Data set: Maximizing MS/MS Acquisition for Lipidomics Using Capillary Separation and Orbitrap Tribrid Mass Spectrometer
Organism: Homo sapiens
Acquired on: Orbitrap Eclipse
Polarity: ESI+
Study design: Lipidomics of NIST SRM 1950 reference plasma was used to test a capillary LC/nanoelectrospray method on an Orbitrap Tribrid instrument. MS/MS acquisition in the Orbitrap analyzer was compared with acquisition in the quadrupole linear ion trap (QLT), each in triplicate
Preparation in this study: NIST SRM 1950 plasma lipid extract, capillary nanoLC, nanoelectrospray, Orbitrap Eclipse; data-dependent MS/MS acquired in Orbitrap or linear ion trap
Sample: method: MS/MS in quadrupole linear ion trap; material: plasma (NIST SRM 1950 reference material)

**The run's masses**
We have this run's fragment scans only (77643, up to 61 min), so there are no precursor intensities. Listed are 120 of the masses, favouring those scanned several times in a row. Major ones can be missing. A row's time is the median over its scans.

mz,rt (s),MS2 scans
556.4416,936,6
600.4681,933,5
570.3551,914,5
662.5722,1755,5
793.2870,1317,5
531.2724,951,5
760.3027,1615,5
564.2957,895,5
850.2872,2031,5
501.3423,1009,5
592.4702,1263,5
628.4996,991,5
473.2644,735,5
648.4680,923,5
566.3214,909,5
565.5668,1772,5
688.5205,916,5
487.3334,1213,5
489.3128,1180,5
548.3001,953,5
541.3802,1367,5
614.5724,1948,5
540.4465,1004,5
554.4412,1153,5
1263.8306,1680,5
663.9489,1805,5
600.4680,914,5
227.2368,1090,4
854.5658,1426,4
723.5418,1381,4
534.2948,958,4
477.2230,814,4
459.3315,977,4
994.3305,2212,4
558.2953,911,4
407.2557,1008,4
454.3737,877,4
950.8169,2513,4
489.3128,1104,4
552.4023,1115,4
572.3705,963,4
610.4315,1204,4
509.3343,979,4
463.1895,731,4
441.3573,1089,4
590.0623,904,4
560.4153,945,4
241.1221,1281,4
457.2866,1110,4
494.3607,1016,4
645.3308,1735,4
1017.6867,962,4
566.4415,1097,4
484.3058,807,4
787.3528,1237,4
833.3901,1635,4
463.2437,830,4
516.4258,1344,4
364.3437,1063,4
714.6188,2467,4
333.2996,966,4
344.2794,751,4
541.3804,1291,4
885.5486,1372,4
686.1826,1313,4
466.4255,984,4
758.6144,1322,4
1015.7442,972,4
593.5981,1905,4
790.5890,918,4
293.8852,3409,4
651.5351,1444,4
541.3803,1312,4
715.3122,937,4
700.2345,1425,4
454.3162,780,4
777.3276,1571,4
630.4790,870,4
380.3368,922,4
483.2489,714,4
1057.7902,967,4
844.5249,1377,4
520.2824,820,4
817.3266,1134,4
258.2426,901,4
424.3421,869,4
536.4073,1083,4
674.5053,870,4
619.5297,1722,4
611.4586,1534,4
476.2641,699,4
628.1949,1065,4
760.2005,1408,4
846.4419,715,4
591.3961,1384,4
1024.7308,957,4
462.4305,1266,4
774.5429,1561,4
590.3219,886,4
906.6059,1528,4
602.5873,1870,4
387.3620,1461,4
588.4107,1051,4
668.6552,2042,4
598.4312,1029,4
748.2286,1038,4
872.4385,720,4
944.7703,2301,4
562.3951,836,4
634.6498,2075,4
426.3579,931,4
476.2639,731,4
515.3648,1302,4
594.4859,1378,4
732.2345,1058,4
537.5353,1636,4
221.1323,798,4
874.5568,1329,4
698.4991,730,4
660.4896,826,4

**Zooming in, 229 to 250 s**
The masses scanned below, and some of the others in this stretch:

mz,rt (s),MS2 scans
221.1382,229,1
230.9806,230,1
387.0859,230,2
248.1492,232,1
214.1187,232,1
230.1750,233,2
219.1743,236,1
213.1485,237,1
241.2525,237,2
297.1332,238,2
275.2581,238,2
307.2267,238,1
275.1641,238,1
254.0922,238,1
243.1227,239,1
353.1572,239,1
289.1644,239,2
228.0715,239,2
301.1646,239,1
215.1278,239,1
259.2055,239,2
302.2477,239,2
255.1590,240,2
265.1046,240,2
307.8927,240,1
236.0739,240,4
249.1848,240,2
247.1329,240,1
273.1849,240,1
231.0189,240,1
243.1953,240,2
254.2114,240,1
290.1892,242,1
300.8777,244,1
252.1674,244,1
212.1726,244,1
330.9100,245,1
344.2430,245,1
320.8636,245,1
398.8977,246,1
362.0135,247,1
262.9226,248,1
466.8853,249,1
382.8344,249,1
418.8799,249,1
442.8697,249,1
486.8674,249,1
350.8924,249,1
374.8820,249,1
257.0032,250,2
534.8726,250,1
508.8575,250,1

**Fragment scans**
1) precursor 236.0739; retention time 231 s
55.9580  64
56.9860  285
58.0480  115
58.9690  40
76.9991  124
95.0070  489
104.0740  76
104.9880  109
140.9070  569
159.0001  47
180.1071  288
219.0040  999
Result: Tentative composition C12H14NO2S+. A better scan would help confirm this. Much of the strong signal is not assigned to this ion.

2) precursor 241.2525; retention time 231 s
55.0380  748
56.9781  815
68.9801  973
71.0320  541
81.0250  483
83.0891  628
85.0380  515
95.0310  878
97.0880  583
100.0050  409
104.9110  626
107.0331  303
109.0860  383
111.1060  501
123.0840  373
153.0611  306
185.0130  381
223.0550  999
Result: Unknown.

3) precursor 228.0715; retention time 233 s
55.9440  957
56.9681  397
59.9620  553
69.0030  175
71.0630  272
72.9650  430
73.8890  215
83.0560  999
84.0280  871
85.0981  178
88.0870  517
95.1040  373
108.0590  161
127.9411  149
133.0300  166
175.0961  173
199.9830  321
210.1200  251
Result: Unassigned.

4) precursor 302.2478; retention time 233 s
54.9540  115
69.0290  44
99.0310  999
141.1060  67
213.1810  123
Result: Tentative composition C20H32NO+. Much of the strong signal is not assigned to this ion.

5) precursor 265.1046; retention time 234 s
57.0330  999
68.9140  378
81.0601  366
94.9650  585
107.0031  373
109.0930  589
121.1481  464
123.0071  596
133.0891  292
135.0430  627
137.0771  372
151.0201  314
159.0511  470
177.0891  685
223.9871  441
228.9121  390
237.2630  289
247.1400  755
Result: Tentative composition C12H18NaO5+.

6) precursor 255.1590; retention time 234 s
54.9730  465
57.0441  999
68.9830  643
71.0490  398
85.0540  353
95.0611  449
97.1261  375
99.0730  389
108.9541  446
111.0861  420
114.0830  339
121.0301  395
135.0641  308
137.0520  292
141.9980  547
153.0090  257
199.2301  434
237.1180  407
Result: Unassigned.

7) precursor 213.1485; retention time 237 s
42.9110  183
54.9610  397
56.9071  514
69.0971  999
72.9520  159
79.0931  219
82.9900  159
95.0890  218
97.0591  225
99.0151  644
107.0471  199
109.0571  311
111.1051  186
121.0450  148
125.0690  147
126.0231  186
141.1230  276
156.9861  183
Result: Tentative composition C12H21O3+. Another ion of the same compound would help confirm this. Much of the strong signal is not assigned to this ion.

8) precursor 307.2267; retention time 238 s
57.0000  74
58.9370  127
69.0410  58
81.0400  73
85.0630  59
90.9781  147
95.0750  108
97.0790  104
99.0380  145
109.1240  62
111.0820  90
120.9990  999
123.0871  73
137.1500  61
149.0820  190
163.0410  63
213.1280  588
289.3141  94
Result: Not annotated.

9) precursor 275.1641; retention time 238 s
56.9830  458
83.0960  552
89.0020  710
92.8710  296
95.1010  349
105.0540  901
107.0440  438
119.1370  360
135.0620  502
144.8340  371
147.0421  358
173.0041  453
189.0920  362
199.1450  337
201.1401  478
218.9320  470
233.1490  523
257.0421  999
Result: Tentative composition C17H23O3+. Much of the strong signal is not assigned to this ion.

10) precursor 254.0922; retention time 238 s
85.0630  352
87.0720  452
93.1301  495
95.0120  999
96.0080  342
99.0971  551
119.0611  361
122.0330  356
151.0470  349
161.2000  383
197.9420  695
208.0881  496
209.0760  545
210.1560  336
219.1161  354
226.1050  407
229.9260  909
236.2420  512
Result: Not annotated.

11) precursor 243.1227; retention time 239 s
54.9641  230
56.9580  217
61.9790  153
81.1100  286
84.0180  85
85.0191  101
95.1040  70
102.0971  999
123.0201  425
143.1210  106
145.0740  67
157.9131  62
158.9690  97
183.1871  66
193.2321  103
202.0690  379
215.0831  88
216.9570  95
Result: Tentative composition C12H19O5+. Another ion of the same compound would help confirm this. Much of the strong signal is not assigned to this ion.

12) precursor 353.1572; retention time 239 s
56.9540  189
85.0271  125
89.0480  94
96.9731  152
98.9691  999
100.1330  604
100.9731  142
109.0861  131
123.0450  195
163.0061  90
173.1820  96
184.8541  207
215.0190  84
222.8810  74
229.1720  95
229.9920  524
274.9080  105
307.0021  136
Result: Tentative composition C16H26NaO7+.

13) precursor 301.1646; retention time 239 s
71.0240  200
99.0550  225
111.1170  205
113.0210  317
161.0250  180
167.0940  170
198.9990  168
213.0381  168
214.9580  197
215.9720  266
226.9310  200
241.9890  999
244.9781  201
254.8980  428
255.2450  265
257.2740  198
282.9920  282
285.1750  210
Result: No annotation.

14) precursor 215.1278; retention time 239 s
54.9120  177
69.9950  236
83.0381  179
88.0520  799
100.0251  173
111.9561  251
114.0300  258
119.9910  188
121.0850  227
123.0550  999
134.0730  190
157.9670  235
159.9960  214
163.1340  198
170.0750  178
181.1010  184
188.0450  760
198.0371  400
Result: Unknown.

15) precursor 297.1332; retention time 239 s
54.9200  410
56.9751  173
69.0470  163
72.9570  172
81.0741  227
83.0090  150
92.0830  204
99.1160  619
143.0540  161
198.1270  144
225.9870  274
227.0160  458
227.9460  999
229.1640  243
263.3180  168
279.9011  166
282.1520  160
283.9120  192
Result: Unassigned.

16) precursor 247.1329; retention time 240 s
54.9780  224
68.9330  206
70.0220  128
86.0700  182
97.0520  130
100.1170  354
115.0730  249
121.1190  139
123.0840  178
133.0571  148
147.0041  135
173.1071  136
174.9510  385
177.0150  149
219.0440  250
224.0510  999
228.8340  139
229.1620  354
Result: Unassigned.

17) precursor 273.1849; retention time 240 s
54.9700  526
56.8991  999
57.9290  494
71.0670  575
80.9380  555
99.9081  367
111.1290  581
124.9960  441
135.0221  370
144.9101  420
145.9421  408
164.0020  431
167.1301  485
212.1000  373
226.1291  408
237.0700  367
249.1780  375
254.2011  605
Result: Tentative composition C18H25O2+. Another ion of the same compound would help confirm this. Much of the strong signal is not assigned to this ion.

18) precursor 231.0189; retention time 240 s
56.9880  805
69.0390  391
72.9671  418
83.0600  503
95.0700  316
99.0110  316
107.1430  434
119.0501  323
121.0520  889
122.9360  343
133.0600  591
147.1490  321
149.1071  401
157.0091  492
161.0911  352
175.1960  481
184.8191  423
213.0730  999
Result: No annotation.

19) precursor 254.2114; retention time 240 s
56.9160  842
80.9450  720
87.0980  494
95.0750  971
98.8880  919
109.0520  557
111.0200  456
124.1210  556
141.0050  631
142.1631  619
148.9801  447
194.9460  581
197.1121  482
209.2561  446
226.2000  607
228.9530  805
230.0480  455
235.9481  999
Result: Tentative composition C15H28NO2+.

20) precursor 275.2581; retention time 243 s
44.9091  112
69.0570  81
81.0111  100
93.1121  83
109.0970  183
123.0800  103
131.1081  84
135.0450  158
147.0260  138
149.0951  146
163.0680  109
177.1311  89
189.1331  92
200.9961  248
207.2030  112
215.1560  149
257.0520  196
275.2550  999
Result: Unassigned.

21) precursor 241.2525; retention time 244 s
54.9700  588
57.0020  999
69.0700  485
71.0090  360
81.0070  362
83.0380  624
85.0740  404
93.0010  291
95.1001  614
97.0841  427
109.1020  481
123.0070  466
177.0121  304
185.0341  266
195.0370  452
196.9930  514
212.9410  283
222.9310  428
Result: Unassigned.

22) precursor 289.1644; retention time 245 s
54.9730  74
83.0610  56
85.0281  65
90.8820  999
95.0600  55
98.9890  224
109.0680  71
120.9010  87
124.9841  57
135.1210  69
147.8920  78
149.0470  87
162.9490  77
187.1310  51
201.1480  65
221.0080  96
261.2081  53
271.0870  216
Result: No confident match or formula.

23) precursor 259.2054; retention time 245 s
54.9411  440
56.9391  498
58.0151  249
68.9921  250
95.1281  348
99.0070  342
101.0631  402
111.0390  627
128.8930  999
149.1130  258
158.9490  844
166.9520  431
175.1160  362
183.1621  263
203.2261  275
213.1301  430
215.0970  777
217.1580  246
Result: Losses from the precursor: C3H6 to 217.1580.

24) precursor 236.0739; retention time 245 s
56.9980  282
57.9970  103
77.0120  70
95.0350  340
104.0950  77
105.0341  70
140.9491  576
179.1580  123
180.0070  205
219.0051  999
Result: Tentative composition C12H14NO2S+. A better scan would help confirm this. Much of the strong signal is not assigned to this ion.

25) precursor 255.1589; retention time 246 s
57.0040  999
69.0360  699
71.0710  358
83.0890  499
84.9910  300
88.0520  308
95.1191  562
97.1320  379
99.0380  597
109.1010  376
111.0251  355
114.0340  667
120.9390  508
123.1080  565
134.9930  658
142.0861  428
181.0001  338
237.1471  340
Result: Tentative composition C14H23O4+. Much of the strong signal is not assigned to this ion.

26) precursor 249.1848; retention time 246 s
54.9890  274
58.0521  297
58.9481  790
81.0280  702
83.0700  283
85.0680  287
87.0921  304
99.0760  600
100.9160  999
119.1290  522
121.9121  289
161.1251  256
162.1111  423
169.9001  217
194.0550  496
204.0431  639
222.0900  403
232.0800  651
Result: Not annotated.

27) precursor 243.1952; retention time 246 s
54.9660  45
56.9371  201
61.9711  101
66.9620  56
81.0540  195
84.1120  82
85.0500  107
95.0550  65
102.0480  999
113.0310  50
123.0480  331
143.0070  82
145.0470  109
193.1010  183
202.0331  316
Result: Tentative composition C14H27O3+. Another ion of the same compound would help confirm this. Much of the strong signal is not assigned to this ion.

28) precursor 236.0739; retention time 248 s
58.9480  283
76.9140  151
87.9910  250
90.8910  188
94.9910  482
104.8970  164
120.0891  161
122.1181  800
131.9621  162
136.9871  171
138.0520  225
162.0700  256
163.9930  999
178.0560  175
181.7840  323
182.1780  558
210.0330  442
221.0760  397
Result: Tentative composition C12H14NO2S+. Much of the strong signal is not assigned to this ion.

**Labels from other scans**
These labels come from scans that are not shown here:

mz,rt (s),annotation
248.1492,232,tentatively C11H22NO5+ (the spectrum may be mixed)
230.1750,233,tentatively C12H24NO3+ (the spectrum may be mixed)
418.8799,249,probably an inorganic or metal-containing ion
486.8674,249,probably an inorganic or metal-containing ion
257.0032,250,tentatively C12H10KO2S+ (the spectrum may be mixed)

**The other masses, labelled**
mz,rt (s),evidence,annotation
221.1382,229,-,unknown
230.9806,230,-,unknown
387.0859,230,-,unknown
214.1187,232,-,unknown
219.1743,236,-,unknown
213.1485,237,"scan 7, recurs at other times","tentatively C12H21O3+ (the spectrum may be mixed) (perhaps background, or a peak's tail)"
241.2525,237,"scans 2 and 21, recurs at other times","unknown (perhaps background, or a peak's tail)"
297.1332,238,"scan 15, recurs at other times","unknown (perhaps background, or a peak's tail)"
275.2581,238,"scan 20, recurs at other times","unknown (perhaps background, or a peak's tail)"
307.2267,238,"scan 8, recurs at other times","unknown (perhaps background, or a peak's tail)"
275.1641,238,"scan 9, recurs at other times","tentatively C17H23O3+ (the spectrum may be mixed) (perhaps background, or a peak's tail)"
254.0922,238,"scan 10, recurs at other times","unknown (perhaps background, or a peak's tail)"
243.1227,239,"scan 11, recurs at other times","tentatively C12H19O5+ (the spectrum may be mixed) (perhaps background, or a peak's tail)"
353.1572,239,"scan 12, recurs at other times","tentatively C16H26NaO7+ (perhaps background, or a peak's tail)"
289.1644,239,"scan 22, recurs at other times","unknown (perhaps background, or a peak's tail)"
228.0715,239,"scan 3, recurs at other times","unknown (perhaps background, or a peak's tail)"
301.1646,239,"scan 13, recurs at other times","unknown (perhaps background, or a peak's tail)"
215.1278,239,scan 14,unknown
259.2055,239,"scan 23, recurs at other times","unknown (perhaps background, or a peak's tail)"
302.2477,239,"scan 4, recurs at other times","tentatively C20H32NO+ (the spectrum may be mixed) (perhaps background, or a peak's tail)"
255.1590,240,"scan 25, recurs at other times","tentatively C14H23O4+ (the spectrum may be mixed) (perhaps background, or a peak's tail)"
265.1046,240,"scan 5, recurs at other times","tentatively C12H18NaO5+ (perhaps background, or a peak's tail)"
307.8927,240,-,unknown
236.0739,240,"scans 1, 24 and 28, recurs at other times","tentatively C12H14NO2S+ (the spectrum may be mixed) (perhaps background, or a peak's tail)"
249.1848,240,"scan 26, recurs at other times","unknown (perhaps background, or a peak's tail)"
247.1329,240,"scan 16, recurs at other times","unknown (perhaps background, or a peak's tail)"
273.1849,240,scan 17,tentatively C18H25O2+ (the spectrum may be mixed)
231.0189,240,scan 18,unknown
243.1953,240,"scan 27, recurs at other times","tentatively C14H27O3+ (the spectrum may be mixed) (perhaps background, or a peak's tail)"
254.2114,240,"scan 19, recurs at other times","tentatively C15H28NO2+ (perhaps background, or a peak's tail)"
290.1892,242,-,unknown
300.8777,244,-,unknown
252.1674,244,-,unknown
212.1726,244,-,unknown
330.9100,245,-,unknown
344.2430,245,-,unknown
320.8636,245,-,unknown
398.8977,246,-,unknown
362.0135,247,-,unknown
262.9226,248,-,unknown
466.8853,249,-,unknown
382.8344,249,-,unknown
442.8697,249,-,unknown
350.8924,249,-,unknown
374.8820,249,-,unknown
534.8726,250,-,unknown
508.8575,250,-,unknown